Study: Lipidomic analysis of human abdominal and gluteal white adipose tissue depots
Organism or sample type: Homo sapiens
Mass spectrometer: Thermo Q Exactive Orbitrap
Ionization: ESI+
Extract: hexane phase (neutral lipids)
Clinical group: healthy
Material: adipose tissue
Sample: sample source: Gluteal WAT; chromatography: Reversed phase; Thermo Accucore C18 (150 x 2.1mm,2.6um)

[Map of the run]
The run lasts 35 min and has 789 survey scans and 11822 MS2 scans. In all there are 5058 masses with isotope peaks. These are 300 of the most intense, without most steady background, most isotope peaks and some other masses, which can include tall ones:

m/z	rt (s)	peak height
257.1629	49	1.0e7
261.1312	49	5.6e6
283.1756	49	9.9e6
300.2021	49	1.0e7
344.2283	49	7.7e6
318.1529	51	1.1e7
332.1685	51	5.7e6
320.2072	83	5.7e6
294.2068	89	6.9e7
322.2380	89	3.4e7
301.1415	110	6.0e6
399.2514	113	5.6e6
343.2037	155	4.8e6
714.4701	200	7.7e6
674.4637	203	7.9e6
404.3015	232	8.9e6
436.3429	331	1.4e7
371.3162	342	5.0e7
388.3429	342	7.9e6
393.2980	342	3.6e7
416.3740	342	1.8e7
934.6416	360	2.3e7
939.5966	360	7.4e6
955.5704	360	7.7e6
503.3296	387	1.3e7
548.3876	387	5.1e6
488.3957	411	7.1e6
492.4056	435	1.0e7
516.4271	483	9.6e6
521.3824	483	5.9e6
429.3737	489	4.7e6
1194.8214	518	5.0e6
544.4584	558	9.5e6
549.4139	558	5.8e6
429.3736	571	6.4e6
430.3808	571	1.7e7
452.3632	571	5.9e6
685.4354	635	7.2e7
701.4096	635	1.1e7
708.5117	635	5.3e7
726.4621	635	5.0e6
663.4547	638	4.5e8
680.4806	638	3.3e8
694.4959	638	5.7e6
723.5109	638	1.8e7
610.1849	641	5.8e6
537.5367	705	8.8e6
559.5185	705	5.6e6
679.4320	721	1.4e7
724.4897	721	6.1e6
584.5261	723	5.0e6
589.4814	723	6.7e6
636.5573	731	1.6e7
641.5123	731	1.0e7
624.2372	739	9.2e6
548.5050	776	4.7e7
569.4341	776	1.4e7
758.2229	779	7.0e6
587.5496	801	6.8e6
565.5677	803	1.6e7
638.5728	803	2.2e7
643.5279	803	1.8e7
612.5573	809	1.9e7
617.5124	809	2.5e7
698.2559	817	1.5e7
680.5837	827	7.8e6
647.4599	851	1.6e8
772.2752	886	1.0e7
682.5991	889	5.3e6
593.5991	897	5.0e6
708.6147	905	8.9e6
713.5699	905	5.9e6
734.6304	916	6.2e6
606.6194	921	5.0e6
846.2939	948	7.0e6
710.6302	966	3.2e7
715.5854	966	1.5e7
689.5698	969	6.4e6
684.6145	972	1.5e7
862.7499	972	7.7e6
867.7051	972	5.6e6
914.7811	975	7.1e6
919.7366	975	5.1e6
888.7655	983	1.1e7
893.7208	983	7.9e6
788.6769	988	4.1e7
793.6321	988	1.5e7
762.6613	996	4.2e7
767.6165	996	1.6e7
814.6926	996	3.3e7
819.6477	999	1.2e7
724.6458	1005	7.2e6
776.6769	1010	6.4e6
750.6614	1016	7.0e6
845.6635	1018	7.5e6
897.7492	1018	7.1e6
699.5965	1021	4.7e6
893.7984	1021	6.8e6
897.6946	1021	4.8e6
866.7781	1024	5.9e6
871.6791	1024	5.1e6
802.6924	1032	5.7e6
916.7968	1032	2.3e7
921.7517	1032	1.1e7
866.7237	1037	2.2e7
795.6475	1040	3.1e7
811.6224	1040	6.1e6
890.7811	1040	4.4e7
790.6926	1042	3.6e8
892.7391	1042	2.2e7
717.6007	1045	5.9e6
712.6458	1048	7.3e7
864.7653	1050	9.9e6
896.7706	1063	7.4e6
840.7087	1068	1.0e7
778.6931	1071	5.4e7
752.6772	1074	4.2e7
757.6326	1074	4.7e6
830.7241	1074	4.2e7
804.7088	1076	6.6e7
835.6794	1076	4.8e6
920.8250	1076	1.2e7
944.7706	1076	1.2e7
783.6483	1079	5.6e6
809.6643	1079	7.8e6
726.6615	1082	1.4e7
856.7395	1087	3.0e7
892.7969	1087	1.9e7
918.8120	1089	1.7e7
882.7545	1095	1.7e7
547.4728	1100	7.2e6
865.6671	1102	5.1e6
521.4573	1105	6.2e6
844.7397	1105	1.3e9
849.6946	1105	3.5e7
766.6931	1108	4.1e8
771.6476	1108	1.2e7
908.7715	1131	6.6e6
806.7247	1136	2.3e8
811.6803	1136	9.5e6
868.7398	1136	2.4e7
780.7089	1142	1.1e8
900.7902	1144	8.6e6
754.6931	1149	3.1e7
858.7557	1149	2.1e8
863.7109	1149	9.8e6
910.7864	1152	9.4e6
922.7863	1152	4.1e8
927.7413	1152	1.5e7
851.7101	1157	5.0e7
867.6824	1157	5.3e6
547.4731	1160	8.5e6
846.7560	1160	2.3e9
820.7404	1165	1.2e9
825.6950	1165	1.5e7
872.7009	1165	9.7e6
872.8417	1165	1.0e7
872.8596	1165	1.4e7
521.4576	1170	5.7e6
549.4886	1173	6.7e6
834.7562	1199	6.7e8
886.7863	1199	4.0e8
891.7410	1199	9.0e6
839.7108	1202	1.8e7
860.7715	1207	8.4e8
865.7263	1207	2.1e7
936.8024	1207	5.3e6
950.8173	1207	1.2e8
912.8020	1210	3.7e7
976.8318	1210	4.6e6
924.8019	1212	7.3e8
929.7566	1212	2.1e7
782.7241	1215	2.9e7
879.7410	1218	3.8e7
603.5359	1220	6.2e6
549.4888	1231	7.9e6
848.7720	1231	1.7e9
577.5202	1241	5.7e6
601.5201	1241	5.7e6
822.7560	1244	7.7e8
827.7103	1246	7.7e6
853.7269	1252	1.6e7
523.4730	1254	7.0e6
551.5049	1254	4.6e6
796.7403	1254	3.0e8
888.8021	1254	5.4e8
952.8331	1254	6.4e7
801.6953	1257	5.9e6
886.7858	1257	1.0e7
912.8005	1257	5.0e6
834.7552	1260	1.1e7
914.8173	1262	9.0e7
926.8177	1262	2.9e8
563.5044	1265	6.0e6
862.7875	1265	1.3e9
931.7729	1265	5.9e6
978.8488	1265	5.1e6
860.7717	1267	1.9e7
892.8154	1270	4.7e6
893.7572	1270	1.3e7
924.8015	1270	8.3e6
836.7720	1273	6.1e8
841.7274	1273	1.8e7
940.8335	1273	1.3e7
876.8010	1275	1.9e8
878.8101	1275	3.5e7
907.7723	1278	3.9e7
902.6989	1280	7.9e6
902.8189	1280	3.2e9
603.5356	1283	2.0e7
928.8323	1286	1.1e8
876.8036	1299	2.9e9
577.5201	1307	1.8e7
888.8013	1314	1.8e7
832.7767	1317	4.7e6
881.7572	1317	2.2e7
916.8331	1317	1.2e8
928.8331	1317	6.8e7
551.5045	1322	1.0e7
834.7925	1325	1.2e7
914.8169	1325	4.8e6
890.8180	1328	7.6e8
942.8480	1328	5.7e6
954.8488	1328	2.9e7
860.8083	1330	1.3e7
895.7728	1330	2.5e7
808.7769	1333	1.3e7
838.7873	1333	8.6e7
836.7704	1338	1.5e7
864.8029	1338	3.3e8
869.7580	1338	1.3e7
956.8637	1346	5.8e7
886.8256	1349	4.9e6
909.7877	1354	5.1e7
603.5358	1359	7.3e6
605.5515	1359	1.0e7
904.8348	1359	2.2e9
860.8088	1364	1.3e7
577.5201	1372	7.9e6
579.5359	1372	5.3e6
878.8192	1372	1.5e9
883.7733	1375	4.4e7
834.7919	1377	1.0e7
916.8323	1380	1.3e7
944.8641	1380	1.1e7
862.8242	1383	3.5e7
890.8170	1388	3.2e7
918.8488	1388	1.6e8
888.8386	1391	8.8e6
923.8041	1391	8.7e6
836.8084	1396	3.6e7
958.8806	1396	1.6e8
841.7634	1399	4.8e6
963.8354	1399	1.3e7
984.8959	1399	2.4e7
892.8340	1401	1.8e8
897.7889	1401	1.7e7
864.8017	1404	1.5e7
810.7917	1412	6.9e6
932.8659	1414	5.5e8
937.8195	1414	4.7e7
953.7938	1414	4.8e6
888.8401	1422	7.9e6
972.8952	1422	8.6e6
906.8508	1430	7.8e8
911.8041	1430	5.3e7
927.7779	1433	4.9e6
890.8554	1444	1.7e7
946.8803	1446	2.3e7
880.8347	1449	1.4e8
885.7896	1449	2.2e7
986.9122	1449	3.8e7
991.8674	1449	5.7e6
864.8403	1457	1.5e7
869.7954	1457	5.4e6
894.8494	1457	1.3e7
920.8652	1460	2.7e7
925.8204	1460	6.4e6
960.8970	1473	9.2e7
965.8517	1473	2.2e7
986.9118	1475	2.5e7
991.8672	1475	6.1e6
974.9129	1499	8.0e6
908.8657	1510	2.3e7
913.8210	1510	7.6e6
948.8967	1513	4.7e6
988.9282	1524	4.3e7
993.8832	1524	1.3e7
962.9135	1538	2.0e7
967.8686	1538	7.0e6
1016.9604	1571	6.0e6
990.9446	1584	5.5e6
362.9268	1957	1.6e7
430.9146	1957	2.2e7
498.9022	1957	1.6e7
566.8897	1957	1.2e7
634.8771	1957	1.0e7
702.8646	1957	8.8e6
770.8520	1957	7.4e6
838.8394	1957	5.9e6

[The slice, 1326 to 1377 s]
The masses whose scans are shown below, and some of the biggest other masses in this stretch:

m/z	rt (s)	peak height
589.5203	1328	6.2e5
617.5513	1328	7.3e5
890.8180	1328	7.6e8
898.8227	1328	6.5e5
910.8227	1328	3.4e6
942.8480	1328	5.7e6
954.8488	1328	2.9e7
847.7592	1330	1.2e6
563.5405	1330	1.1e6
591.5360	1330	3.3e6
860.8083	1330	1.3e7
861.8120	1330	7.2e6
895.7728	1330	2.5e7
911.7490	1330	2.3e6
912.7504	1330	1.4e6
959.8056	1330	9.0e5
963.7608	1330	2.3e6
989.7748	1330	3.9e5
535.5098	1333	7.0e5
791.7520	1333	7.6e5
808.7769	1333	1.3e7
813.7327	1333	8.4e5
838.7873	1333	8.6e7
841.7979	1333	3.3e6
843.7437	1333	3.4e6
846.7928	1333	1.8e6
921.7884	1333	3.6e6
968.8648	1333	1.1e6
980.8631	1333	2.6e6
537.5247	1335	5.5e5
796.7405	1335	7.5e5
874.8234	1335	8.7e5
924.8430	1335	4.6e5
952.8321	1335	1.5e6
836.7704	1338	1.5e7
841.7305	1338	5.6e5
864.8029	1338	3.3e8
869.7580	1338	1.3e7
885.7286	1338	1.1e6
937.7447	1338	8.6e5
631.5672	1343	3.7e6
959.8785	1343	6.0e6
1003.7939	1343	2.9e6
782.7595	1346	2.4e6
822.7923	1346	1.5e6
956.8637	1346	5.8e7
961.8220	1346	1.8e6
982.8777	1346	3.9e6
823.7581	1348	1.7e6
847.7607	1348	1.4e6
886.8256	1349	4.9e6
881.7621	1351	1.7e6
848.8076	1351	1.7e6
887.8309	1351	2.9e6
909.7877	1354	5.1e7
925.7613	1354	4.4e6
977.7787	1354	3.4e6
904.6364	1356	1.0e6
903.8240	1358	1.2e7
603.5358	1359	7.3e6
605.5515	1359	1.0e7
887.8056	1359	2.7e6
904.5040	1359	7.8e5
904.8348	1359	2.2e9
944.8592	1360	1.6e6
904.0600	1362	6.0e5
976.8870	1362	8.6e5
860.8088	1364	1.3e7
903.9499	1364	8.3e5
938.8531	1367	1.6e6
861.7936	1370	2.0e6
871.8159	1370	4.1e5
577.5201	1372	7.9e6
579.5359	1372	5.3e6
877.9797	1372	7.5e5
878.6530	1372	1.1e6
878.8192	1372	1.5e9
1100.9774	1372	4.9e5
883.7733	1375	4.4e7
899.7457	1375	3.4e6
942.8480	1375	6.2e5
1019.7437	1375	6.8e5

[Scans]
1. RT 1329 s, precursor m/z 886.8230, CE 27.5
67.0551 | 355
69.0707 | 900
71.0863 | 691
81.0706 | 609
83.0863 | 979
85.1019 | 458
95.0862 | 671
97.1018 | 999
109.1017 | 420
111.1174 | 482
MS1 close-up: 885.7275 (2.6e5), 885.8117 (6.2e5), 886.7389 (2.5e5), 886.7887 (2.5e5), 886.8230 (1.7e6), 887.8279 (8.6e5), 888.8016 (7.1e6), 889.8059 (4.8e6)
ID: Likely formula C57H104O5 ([M+NH4]+, ion C57H108NO5+).
Peaks: 67.0551 C5H7+ | 69.0707 C5H9+ | 71.0863 C5H11+ | 81.0706 C6H9+ | 83.0863 C6H11+ | 85.1019 C6H13+ | 95.0862 C7H11+ | 97.1018 C7H13+ | 109.1017 C8H13+ | 111.1174 C8H15+

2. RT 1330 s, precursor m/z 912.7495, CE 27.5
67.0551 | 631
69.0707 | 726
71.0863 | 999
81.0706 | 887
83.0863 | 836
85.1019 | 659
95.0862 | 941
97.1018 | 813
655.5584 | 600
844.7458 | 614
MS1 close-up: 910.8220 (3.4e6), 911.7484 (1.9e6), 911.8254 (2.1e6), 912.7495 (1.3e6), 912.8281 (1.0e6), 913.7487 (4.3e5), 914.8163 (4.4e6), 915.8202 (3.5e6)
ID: Fragments with one fitting formula: 97.1018 C7H13+, 95.0862 C7H11+, 85.1019 C6H13+, 83.0863 C6H11+, 81.0706 C6H9+, 71.0863 C5H11+, 69.0707 C5H9+, 67.0551 C5H7+.

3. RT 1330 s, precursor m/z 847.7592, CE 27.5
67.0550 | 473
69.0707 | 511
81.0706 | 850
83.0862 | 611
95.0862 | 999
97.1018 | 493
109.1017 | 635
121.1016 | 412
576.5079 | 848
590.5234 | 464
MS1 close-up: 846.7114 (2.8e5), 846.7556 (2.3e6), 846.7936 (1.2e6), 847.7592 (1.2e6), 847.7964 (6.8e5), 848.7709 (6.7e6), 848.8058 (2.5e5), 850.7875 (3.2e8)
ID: Tentative composition C53H100NO6+.

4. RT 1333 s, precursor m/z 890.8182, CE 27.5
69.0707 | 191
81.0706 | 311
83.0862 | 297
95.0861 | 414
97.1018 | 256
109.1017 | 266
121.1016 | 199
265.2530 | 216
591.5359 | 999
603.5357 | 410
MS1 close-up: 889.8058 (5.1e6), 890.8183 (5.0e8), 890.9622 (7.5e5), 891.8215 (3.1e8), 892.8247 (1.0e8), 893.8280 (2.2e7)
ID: triacylglycerol; TG 53:2; C56H104O6; [M+NH4]+.
Peaks: 69.0707 C5H9+ | 81.0706 C6H9+ | 83.0862 C6H11+ | 95.0861 C7H11+ | 97.1018 C7H13+ | 109.1017 C8H13+ | 265.2530 C18H33O+ | 591.5359 C38H71O4+ | 603.5357 C39H71O4+

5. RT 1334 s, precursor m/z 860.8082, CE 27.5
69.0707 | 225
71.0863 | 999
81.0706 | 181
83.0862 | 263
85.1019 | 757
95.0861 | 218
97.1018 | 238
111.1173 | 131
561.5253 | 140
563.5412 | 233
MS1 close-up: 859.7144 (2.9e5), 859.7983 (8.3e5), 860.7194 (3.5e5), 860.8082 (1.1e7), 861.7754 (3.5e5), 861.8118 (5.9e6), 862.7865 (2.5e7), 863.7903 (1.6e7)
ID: Likely formula C55H102O5 ([M+NH4]+, ion C55H106NO5+). Likely class: Glycerolipids.
Peaks: 69.0707 C5H9+ | 71.0863 C5H11+ | 81.0706 C6H9+ | 83.0862 C6H11+ | 85.1019 C6H13+ | 95.0861 C7H11+ | 97.1018 C7H13+ | 111.1173 C8H15+ | 561.5253 C37H69O3+ | 563.5412 C37H71O3+

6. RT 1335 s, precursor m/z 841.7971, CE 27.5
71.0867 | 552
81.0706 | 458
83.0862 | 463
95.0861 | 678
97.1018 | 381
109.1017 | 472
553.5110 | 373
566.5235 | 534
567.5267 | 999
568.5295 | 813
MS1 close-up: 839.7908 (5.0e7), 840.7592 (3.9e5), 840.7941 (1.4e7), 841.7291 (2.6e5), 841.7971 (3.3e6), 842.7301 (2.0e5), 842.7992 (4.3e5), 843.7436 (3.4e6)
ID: Fragments with one fitting formula: 109.1017 C8H13+, 97.1018 C7H13+, 95.0861 C7H11+, 83.0862 C6H11+, 81.0706 C6H9+.

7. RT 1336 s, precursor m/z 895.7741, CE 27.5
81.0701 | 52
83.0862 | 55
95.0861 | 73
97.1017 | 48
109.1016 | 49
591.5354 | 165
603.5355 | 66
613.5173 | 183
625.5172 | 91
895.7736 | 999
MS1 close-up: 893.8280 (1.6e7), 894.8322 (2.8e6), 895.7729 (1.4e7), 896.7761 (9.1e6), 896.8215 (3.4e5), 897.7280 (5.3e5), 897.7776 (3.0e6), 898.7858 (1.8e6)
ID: Elutes with scan 4, and together they fit one molecule, C56H104O6, as [M+NH4]+ there and [M+Na]+ here. That would make the ion C56H104NaO6+.
Peaks: 81.0701 C6H9+ | 83.0862 C6H11+ | 95.0861 C7H11+ | 97.1017 C7H13+ | 109.1016 C8H13+ | 895.7736 precursor

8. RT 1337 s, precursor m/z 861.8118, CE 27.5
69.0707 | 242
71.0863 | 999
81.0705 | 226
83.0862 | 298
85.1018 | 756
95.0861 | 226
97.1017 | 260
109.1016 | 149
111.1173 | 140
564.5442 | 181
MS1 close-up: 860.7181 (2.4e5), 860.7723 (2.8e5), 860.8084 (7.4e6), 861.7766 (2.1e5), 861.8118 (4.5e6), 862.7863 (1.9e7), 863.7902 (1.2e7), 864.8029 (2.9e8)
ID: Tentative composition C55H106NO5+.

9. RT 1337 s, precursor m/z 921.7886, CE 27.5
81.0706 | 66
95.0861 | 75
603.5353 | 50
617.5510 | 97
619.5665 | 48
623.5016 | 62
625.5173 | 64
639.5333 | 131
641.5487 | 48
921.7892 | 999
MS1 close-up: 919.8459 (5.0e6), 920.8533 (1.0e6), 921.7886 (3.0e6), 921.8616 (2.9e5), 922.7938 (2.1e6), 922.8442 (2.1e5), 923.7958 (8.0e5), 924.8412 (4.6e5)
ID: Likely formula C58H106O6 ([M+Na]+, ion C58H106NaO6+). Likely class: Glycerolipids.
Peaks: 81.0706 C6H9+ | 95.0861 C7H11+ | 603.5353 C37H72NaO4+ | 617.5510 C38H74NaO4+ | 619.5665 C38H76NaO4+ | 639.5333 C40H72NaO4+ | 641.5487 C40H74NaO4+ | 921.7892 precursor

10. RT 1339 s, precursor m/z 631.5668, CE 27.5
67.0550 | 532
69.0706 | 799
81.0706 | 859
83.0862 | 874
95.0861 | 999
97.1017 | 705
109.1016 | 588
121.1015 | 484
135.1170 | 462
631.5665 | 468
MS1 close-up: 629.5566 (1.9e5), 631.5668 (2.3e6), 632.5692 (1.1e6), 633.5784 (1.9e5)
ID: Composition C41H75O4+; not identified further. Likely class: Glycerolipids.
Peaks: 67.0550 C5H7+ | 69.0706 C5H9+ | 81.0706 C6H9+ | 83.0862 C6H11+ | 95.0861 C7H11+ | 97.1017 C7H13+ | 109.1016 C8H13+ | 631.5665 precursor

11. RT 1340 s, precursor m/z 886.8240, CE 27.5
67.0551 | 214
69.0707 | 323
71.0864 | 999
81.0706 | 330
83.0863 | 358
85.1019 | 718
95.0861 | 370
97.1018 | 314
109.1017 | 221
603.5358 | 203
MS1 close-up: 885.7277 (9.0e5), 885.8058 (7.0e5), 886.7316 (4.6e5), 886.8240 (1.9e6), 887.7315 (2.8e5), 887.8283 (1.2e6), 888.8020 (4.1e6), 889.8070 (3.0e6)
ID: Tentative composition C57H108NO5+.
Peaks: 67.0551 C5H7+ | 69.0707 C5H9+ | 71.0864 C5H11+ | 81.0706 C6H9+ | 83.0863 C6H11+ | 85.1019 C6H13+ | 95.0861 C7H11+ | 97.1018 C7H13+ | 109.1017 C8H13+ | 603.5358 C39H71O4+

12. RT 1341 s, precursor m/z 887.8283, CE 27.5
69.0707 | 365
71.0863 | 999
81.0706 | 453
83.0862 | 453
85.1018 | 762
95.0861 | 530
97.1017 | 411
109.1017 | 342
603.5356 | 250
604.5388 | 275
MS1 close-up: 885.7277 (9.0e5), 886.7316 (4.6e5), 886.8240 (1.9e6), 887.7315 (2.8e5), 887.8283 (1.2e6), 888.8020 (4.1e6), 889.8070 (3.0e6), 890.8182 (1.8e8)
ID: Tentative composition C57H108NO5+.

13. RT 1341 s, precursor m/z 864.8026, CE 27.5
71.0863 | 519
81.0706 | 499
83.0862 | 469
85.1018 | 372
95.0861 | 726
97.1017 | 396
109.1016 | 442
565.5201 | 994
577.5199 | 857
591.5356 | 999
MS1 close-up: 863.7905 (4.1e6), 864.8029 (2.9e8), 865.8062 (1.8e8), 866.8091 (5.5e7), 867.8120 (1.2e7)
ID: [M+NH4]+ of TG 51:1, C54H102O6 (rule-based lipid annotation).
Peaks: 71.0863 C5H11+ | 81.0706 C6H9+ | 83.0862 C6H11+ | 85.1018 C6H13+ | 95.0861 C7H11+ | 97.1017 C7H13+ | 109.1016 C8H13+ | 565.5201 C36H69O4+ | 577.5199 C37H69O4+ | 591.5356 C38H71O4+

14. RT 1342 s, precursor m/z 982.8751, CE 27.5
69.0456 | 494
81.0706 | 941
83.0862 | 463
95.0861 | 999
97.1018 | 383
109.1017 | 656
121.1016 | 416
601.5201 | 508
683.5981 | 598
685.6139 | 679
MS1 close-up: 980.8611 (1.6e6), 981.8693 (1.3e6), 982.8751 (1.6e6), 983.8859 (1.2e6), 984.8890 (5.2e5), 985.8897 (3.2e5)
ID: Tentative composition C63H114NO6+.

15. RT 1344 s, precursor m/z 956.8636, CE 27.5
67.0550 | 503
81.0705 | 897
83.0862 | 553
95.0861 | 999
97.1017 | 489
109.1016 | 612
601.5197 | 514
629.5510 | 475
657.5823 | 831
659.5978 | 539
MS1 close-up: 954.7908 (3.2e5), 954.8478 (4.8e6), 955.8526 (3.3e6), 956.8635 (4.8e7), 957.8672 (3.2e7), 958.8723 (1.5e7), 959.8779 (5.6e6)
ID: Level 3: TG 58:4 | C61H110O6 | [M+NH4]+.
Peaks: 67.0550 C5H7+ | 81.0705 C6H9+ | 83.0862 C6H11+ | 95.0861 C7H11+ | 97.1017 C7H13+ | 109.1016 C8H13+

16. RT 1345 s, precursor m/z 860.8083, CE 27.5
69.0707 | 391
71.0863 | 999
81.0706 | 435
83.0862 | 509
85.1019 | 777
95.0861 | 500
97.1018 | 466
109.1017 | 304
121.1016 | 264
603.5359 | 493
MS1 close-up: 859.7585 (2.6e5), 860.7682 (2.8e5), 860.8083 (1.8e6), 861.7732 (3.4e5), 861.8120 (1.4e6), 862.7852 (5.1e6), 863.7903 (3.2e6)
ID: Likely formula C55H102O5 ([M+NH4]+, ion C55H106NO5+). Likely class: Glycerolipids.
Peaks: 69.0707 C5H9+ | 71.0863 C5H11+ | 81.0706 C6H9+ | 83.0862 C6H11+ | 85.1019 C6H13+ | 95.0861 C7H11+ | 97.1018 C7H13+ | 109.1017 C8H13+ | 603.5359 C39H71O4+

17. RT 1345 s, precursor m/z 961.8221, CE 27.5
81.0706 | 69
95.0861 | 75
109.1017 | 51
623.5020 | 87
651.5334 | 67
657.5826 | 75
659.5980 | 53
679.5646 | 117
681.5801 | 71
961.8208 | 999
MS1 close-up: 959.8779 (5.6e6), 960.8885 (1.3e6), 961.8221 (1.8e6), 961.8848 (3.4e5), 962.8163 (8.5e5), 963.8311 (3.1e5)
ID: Elutes with scan 15, and together they fit one molecule, C61H110O6, as [M+NH4]+ there and [M+Na]+ here. So this ion is probably C61H110NaO6+.
Peaks: 81.0706 C6H9+ | 95.0861 C7H11+ | 109.1017 C8H13+ | 623.5020 C39H68NaO4+ | 651.5334 C41H72NaO4+ | 659.5980 C41H80NaO4+ | 679.5646 C43H76NaO4+ | 681.5801 C43H78NaO4+ | 961.8208 precursor

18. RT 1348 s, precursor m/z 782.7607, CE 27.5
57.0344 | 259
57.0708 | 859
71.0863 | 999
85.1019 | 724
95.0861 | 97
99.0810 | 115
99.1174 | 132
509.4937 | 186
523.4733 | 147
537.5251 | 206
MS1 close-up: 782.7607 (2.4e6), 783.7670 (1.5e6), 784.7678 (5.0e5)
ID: Likely formula C49H96O5 ([M+NH4]+, ion C49H100NO5+). Likely class: Glycerolipids.
Peaks: 57.0344 C3H5O+ | 57.0708 C4H9+ | 71.0863 C5H11+ | 85.1019 C6H13+ | 95.0861 C7H11+ | 99.0810 C6H11O+ | 99.1174 C7H15+ | 509.4937 C33H65O3+ | 537.5251 C35H69O3+

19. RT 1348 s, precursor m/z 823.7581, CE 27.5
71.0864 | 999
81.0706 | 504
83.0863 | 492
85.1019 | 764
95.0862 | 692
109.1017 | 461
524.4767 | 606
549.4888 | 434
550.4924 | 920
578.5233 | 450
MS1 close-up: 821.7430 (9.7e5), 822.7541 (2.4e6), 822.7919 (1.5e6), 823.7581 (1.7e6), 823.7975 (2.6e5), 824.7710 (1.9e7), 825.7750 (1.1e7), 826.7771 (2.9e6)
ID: Tentative composition C51H100NO6+.

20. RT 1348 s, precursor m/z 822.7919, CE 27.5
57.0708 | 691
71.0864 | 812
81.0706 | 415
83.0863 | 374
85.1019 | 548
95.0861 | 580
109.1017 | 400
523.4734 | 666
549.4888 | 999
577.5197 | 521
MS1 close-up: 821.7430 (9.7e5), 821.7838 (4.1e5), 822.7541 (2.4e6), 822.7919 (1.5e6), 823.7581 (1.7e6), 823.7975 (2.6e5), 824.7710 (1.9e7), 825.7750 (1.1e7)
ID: Tentative composition C52H104NO5+. The spectrum may be mixed.
Peaks: 57.0708 C4H9+ | 71.0864 C5H11+ | 81.0706 C6H9+ | 83.0863 C6H11+ | 85.1019 C6H13+ | 95.0861 C7H11+ | 109.1017 C8H13+ | 523.4734 C33H63O4+

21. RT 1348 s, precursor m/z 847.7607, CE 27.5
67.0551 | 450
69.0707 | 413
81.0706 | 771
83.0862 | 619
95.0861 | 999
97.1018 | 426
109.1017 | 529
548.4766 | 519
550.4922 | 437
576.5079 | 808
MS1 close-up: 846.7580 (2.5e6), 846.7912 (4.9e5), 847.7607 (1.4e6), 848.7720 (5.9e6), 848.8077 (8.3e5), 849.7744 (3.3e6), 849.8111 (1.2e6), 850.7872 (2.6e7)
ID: Tentative composition C53H100NO6+.

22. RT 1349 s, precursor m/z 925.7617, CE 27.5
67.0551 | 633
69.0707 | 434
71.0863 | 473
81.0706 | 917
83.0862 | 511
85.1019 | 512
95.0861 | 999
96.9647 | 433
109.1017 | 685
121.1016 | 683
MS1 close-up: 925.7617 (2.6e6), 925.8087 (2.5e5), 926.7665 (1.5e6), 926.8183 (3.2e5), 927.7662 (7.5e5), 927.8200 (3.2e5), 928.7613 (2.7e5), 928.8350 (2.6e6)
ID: Tentative composition C57H106KO6+.
Peaks: 67.0551 C5H7+ | 69.0707 C5H9+ | 71.0863 C5H11+ | 81.0706 C6H9+ | 83.0862 C6H11+ | 85.1019 C6H13+ | 95.0861 C7H11+ | 109.1017 C8H13+

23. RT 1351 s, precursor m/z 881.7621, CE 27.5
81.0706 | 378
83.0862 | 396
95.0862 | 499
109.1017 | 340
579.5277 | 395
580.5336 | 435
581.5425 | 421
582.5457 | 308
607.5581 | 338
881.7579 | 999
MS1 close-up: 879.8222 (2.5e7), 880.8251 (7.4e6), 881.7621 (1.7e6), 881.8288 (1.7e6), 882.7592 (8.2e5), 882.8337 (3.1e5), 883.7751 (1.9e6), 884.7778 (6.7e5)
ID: Likely formula C55H102O6 ([M+Na]+, ion C55H102NaO6+). Likely class: Glycerolipids. The spectrum may be mixed.
Peaks: 81.0706 C6H9+ | 83.0862 C6H11+ | 95.0862 C7H11+ | 109.1017 C8H13+ | 881.7579 precursor

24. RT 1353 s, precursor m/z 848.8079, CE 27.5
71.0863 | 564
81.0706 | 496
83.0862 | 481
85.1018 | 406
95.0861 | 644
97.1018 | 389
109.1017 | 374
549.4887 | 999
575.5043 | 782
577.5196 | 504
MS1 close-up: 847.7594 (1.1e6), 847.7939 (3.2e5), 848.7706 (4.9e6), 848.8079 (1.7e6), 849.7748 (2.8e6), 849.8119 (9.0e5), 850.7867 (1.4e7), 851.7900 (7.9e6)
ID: Tentative composition C54H106NO5+. The spectrum may be mixed.
Peaks: 71.0863 C5H11+ | 81.0706 C6H9+ | 83.0862 C6H11+ | 85.1018 C6H13+ | 95.0861 C7H11+ | 97.1018 C7H13+ | 109.1017 C8H13+ | 549.4887 C35H65O4+

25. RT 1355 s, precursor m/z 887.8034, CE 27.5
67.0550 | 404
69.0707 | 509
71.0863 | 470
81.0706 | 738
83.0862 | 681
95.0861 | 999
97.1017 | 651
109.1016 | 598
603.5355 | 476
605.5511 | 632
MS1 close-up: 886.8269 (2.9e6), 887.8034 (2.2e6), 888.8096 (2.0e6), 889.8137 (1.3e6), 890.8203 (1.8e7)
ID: Elutes with scan 22, and together they fit one molecule, C57H106O6, as [M+K]+ there and [M+H]+ here. So this ion is probably C57H107O6+.
Peaks: 67.0550 C5H7+ | 69.0707 C5H9+ | 71.0863 C5H11+ | 81.0706 C6H9+ | 83.0862 C6H11+ | 95.0861 C7H11+ | 97.1017 C7H13+ | 109.1016 C8H13+ | 603.5355 C39H71O4+ | 605.5511 C39H73O4+

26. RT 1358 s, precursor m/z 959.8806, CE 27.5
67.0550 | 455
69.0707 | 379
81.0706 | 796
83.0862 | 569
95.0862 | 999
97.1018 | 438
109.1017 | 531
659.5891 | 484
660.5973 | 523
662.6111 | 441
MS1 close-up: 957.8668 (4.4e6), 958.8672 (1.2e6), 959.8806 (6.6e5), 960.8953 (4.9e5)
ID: Fragments with one fitting formula: 109.1017 C8H13+, 97.1018 C7H13+, 95.0862 C7H11+, 83.0862 C6H11+, 81.0706 C6H9+, 69.0707 C5H9+, 67.0550 C5H7+. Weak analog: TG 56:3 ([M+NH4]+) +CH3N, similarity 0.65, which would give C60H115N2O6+.

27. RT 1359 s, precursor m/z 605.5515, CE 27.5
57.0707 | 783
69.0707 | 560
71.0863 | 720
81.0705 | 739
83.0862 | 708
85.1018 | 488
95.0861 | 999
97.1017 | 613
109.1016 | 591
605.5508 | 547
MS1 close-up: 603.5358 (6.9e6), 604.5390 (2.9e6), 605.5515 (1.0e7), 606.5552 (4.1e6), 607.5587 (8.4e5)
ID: Composition C39H73O4+; not identified further. Likely class: Glycerolipids.
Peaks: 57.0707 C4H9+ | 69.0707 C5H9+ | 71.0863 C5H11+ | 81.0705 C6H9+ | 83.0862 C6H11+ | 85.1018 C6H13+ | 95.0861 C7H11+ | 97.1017 C7H13+ | 109.1016 C8H13+ | 605.5508 precursor

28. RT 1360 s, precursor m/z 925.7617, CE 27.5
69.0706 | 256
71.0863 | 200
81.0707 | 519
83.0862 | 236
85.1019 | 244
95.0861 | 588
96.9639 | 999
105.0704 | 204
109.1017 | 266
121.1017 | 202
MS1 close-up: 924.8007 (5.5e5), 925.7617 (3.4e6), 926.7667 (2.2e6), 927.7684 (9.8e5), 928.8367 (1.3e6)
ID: Tentative composition C57H106KO6+. This ion alone may not settle the call.
Peaks: 69.0706 C5H9+ | 71.0863 C5H11+ | 81.0707 C6H9+ | 83.0862 C6H11+ | 85.1019 C6H13+ | 95.0861 C7H11+ | 105.0704 C8H9+ | 109.1017 C8H13+

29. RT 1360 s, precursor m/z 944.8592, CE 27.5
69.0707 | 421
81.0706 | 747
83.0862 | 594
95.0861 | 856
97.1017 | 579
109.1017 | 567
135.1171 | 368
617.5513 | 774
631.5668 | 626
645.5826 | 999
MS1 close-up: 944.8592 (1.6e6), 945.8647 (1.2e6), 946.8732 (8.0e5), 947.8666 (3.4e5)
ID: Tentative composition C60H112NO6+.

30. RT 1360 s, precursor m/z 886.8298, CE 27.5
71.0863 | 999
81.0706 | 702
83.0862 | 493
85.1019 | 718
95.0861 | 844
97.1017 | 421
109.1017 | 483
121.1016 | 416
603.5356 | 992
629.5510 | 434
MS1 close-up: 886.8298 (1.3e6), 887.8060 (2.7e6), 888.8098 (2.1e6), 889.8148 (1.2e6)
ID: Fragments with one fitting formula: 109.1017 C8H13+, 97.1017 C7H13+, 95.0861 C7H11+, 85.1019 C6H13+, 83.0862 C6H11+, 81.0706 C6H9+, 71.0863 C5H11+.

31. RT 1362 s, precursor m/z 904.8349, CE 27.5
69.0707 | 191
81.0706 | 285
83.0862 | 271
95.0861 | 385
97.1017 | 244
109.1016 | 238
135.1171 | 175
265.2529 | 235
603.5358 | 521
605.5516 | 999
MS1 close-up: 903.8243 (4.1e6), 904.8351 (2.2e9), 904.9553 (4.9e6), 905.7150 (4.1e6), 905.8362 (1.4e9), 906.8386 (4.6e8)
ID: Comes out with scan 25, and the two masses fit one molecule, C57H106O6, as [M+H]+ there and [M+NH4]+ here. [M+NH4]+ of TG 54:2, C57H106O6 (rule-based lipid annotation). Only the total of carbons and double bonds is known.
Peaks: 69.0707 C5H9+ | 81.0706 C6H9+ | 83.0862 C6H11+ | 95.0861 C7H11+ | 97.1017 C7H13+ | 109.1016 C8H13+ | 265.2529 C18H33O+ | 603.5358 C39H71O4+ | 605.5516 C39H73O4+

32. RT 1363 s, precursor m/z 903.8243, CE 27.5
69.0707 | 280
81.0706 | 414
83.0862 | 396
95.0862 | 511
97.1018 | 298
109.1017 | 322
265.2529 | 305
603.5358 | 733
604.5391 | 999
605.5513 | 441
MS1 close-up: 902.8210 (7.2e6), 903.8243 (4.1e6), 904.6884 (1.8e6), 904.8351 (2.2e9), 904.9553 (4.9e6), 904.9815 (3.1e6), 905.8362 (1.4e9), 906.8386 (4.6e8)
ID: Composition C57H108NO6+; not identified further. Likely class: Glycerolipids. What was isolated is the M+1 isotope of that ion.

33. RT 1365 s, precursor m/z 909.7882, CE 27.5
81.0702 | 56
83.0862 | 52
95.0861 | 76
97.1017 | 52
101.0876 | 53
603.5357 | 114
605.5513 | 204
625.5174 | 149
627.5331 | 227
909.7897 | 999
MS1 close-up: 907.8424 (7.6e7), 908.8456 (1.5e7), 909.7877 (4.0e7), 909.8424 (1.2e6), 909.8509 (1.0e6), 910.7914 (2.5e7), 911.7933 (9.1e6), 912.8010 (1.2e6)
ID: Elutes with scan 31, and the two masses fit one molecule, C57H106O6, as [M+NH4]+ there and [M+Na]+ here. The ion is then C57H106NaO6+.
Peaks: 81.0702 C6H9+ | 83.0862 C6H11+ | 95.0861 C7H11+ | 97.1017 C7H13+ | 625.5174 C39H70NaO4+ | 627.5331 C39H72NaO4+ | 909.7897 precursor

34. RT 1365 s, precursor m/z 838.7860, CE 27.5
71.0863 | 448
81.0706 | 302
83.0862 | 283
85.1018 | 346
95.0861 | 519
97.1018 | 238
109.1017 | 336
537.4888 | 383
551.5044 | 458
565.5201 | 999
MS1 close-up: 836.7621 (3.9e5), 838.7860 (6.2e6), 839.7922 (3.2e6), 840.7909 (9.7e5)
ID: Lipid: TG 49:0 (C52H100O6, [M+NH4]+).
Peaks: 71.0863 C5H11+ | 81.0706 C6H9+ | 83.0862 C6H11+ | 85.1018 C6H13+ | 95.0861 C7H11+ | 97.1018 C7H13+ | 109.1017 C8H13+ | 537.4888 C34H65O4+ | 551.5044 C35H67O4+ | 565.5201 C36H69O4+

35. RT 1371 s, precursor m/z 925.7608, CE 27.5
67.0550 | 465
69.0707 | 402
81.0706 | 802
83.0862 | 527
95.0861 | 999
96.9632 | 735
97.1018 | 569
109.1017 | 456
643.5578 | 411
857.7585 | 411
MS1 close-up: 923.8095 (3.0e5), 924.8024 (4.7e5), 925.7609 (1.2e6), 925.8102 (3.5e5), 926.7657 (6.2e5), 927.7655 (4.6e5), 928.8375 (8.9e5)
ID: Comes out with scan 31, and together they fit one molecule, C57H106O6, as [M+NH4]+ there and [M+K]+ here. That would make the ion C57H106KO6+.
Peaks: 67.0550 C5H7+ | 69.0707 C5H9+ | 81.0706 C6H9+ | 83.0862 C6H11+ | 95.0861 C7H11+ | 97.1018 C7H13+ | 109.1017 C8H13+

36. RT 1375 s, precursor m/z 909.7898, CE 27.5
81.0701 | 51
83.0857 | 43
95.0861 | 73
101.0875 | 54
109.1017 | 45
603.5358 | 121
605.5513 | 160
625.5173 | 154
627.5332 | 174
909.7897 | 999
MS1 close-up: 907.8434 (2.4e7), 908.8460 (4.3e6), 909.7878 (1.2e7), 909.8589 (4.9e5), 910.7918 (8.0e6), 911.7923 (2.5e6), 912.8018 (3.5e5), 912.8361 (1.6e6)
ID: This mass peaks at the same time as that of scan 31, and together they fit one molecule, C57H106O6, as [M+NH4]+ there and [M+Na]+ here. So this ion is probably C57H106NaO6+.
Peaks: 81.0701 C6H9+ | 83.0857 C6H11+ | 95.0861 C7H11+ | 109.1017 C8H13+ | 627.5332 C39H72NaO4+ | 909.7897 precursor

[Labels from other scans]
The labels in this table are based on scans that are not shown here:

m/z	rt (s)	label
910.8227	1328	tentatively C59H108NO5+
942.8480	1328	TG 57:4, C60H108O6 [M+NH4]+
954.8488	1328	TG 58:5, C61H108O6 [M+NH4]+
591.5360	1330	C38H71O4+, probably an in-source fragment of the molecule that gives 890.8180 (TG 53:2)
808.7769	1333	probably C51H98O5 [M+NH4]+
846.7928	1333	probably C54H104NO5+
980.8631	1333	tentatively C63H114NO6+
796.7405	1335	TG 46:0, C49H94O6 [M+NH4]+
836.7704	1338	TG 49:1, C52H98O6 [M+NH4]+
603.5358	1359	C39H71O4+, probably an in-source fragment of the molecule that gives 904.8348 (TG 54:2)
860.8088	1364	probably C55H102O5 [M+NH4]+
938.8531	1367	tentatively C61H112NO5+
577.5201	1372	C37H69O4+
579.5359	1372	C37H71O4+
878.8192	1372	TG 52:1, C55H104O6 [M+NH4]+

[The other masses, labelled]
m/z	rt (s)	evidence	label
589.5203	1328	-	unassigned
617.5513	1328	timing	probably an in-source fragment of the molecule that gives 921.7884 (C58H106O6)
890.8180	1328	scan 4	TG 53:2, C56H104O6 [M+NH4]+
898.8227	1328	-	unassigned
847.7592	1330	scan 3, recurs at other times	perhaps an isotope peak of C53H100NO6+ (perhaps background, or a peak's tail)
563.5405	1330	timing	probably an in-source fragment of the molecule that gives 860.8083 (C55H102O5)
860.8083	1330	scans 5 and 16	probably C55H102O5 [M+NH4]+
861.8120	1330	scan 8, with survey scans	probably an isotope peak of 860.8083
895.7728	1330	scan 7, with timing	probably [M+Na]+ of the molecule that gives 890.8180 (TG 53:2)
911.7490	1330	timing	probably [M+K]+ of the molecule that gives 890.8180 (TG 53:2)
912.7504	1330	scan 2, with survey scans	probably an isotope peak of 911.7490
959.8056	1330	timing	probably [M+Na]+ of the molecule that gives 954.8488 (TG 58:5)
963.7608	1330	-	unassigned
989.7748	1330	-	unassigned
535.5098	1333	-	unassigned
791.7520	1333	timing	probably [M+H]+ of the molecule that gives 808.7769 (C51H98O5)
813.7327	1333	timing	probably [M+Na]+ of the molecule that gives 808.7769 (C51H98O5)
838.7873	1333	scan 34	TG 49:0, C52H100O6 [M+NH4]+
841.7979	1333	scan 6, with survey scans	probably an isotope peak of 838.7873
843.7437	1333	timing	probably [M+Na]+ of the molecule that gives 838.7873 (TG 49:0)
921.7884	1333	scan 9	probably C58H106O6 [M+Na]+
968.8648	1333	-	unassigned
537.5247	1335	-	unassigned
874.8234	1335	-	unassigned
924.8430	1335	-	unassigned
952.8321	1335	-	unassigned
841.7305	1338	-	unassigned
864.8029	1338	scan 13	TG 51:1, C54H102O6 [M+NH4]+
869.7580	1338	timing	probably [M+Na]+ of the molecule that gives 864.8029 (TG 51:1)
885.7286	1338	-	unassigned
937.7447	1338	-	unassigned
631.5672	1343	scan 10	C41H75O4+
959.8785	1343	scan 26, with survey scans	probably an isotope peak of 956.8637
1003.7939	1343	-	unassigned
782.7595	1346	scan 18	probably C49H96O5 [M+NH4]+
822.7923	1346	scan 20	tentatively C52H104NO5+ (the spectrum may be mixed)
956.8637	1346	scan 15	TG 58:4, C61H110O6 [M+NH4]+
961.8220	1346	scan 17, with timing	probably [M+Na]+ of the molecule that gives 956.8637 (TG 58:4)
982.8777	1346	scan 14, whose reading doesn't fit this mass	unassigned
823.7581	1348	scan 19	perhaps an isotope peak of C51H100NO6+
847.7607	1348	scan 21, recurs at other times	perhaps an isotope peak of C53H100NO6+ (perhaps background, or a peak's tail)
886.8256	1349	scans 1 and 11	probably C57H104O5 [M+NH4]+
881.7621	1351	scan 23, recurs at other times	probably C55H102O6 [M+Na]+ (the spectrum may be mixed) (perhaps background, or a peak's tail)
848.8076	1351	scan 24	tentatively C54H106NO5+ (the spectrum may be mixed)
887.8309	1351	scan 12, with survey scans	probably an isotope peak of 886.8256
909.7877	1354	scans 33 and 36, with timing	probably [M+Na]+ of the molecule that gives 904.8348 (TG 54:2)
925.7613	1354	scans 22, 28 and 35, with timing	probably [M+K]+ of the molecule that gives 904.8348 (TG 54:2)
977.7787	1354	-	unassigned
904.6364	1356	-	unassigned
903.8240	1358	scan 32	perhaps an isotope peak of C57H108NO6+
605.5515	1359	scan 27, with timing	C39H73O4+, probably an in-source fragment of the molecule that gives 904.8348 (TG 54:2)
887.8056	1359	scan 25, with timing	probably [M+H]+ of the molecule that gives 904.8348 (TG 54:2)
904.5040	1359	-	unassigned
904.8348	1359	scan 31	TG 54:2, C57H106O6 [M+NH4]+
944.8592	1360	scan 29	perhaps an isotope peak of C60H112NO6+
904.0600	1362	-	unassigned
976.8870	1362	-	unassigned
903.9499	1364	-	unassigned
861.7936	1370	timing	probably [M+H]+ of the molecule that gives 878.8192 (TG 52:1)
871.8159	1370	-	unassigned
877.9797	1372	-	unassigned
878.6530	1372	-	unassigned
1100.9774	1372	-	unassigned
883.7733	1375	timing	probably [M+Na]+ of the molecule that gives 878.8192 (TG 52:1)
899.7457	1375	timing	probably [M+K]+ of the molecule that gives 878.8192 (TG 52:1)
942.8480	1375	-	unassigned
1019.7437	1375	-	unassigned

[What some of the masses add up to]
- At 1328 s, 4 masses probably come from one molecule, TG 53:2 (C56H104O6): 890.8180 [M+NH4]+, 895.7728 [M+Na]+, 911.7490 [M+K]+ and 591.5360 fragment.
- At 1328 s, 2 masses probably come from one molecule, TG 58:5 (C61H108O6): 954.8488 [M+NH4]+ and 959.8056 [M+Na]+.
- At 1330 s, 2 masses probably come from one molecule, C55H102O5: 860.8083 [M+NH4]+ and 563.5405 fragment.
- At 1333 s, 2 masses probably come from one molecule, TG 49:0 (C52H100O6): 838.7873 [M+NH4]+ and 843.7437 [M+Na]+.
- At 1333 s, 2 masses probably come from one molecule, C58H106O6: 921.7884 [M+Na]+ and 617.5513 fragment.
- At 1333 s, 3 masses probably come from one molecule, C51H98O5: 808.7769 [M+NH4]+, 791.7520 [M+H]+ and 813.7327 [M+Na]+.
- At 1338 s, 2 masses probably come from one molecule, TG 51:1 (C54H102O6): 864.8029 [M+NH4]+ and 869.7580 [M+Na]+.
- At 1346 s, 2 masses probably come from one molecule, TG 58:4 (C61H110O6): 956.8637 [M+NH4]+ and 961.8220 [M+Na]+.
- At 1359 s, 6 masses probably come from one molecule, TG 54:2 (C57H106O6): 904.8348 [M+NH4]+, 887.8056 [M+H]+, 909.7877 [M+Na]+, 925.7613 [M+K]+, 603.5358 fragment and 605.5515 fragment.
- At 1372 s, 4 masses probably come from one molecule, TG 52:1 (C55H104O6): 878.8192 [M+NH4]+, 861.7936 [M+H]+, 883.7733 [M+Na]+ and 899.7457 [M+K]+.